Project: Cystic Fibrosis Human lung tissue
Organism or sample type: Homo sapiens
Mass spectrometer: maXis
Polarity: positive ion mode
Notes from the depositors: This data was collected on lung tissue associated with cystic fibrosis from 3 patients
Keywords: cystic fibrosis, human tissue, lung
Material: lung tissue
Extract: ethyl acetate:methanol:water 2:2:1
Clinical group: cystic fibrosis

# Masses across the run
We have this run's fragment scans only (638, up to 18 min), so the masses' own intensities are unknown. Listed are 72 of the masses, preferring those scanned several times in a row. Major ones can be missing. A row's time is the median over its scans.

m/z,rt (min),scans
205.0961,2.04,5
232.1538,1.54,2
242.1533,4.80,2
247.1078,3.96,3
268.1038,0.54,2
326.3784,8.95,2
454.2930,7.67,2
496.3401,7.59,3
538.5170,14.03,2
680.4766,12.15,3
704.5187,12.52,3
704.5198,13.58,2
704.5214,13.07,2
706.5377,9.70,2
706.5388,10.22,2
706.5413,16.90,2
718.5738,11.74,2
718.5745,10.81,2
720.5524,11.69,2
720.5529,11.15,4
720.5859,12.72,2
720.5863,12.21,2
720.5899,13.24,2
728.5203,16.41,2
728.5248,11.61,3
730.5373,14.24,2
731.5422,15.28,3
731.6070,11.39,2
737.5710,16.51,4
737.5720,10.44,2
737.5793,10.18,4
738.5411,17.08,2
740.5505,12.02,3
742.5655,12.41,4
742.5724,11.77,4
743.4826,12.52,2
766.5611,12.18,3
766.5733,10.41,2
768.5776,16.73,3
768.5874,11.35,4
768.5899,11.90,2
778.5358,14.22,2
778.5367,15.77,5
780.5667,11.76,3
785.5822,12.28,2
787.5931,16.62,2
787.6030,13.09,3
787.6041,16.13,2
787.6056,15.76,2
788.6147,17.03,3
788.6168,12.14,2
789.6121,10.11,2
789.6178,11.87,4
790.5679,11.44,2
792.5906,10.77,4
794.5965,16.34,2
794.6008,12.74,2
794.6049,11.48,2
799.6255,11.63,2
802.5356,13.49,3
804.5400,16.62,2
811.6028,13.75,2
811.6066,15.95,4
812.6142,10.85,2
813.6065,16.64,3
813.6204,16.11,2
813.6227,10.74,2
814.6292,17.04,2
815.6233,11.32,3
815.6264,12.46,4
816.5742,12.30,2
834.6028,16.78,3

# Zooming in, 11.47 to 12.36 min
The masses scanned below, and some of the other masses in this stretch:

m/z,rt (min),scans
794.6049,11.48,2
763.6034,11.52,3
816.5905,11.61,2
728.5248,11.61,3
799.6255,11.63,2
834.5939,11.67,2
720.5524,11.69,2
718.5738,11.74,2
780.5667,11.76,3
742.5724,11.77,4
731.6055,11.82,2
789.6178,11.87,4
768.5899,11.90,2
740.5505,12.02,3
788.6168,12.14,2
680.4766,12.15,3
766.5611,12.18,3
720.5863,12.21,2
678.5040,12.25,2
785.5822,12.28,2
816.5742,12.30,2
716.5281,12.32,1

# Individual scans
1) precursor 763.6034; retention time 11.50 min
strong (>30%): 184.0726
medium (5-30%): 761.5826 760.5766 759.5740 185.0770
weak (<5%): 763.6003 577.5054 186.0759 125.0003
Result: Probably PC 34:0, C42H84NO8P, as [M+H]+. The selected precursor is its M+1 isotope peak.

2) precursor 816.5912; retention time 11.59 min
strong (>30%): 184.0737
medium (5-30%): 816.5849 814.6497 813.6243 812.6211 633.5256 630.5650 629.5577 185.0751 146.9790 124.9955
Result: Ion formula probably C46H84NNaO7P+. A better scan would help confirm this.

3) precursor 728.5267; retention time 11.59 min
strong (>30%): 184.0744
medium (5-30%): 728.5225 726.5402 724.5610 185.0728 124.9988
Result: C40H75NO8P+; most likely C40H74NO8P as [M+H]+. No structure assigned. Likely class: Glycerophospholipids. A better scan would help confirm this.

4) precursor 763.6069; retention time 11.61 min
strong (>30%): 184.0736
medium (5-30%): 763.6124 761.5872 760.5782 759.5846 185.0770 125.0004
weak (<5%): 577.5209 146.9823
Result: Tentatively the lipid PC 34:0 (C42H84NO8P, [M+H]+). The selected precursor is its M+1 isotope peak.

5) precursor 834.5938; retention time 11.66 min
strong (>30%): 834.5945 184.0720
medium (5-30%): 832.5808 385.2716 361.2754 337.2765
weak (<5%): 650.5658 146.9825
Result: C48H85NO8P+; most likely C48H84NO8P as [M+H]+. No structure assigned.
Annotated peaks:
- 337.2765 C24H35N+•
- 361.2754 C23H37O3+
- 834.5945 precursor

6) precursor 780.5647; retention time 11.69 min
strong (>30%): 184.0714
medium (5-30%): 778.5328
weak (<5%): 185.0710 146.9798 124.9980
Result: Ion formula probably C43H84KNO6P+. This ion alone may not settle the call.

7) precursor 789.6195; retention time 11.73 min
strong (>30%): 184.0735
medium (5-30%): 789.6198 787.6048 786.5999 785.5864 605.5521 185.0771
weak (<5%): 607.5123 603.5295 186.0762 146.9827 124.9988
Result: Probably PC 36:1, C44H86NO8P, as [M+H]+. The selected precursor is its M+1 isotope peak.

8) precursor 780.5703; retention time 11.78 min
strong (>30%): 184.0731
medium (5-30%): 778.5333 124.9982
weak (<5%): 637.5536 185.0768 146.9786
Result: Ion formula probably C43H84KNO6P+. This ion alone may not settle the call.

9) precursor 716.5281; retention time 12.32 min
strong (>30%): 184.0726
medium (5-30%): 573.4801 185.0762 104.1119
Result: Ion formula probably C39H75NO8P+. A better scan would help confirm this.

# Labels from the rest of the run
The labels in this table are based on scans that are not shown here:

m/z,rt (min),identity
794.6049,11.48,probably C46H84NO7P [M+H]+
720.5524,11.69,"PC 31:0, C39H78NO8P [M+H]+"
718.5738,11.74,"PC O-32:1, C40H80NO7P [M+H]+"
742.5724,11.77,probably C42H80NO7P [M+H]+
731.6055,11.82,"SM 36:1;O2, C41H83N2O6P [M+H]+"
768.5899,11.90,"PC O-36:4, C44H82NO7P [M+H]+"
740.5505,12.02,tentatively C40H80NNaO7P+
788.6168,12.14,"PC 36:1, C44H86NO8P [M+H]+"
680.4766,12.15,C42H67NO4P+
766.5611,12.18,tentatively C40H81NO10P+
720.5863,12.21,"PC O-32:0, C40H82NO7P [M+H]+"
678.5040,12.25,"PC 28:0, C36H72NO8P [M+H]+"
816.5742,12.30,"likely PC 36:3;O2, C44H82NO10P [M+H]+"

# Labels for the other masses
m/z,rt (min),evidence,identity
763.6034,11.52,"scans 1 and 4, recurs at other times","perhaps an isotope peak of C42H85NO8P+ (perhaps background, or a peak's tail)"
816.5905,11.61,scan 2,tentatively C46H84NNaO7P+
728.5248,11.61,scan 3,probably C40H74NO8P [M+H]+
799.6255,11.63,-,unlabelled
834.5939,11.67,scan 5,probably C48H84NO8P [M+H]+
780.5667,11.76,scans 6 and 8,tentatively C43H84KNO6P+
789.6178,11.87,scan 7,perhaps an isotope peak of C44H87NO8P+
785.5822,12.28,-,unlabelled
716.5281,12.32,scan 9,tentatively C39H75NO8P+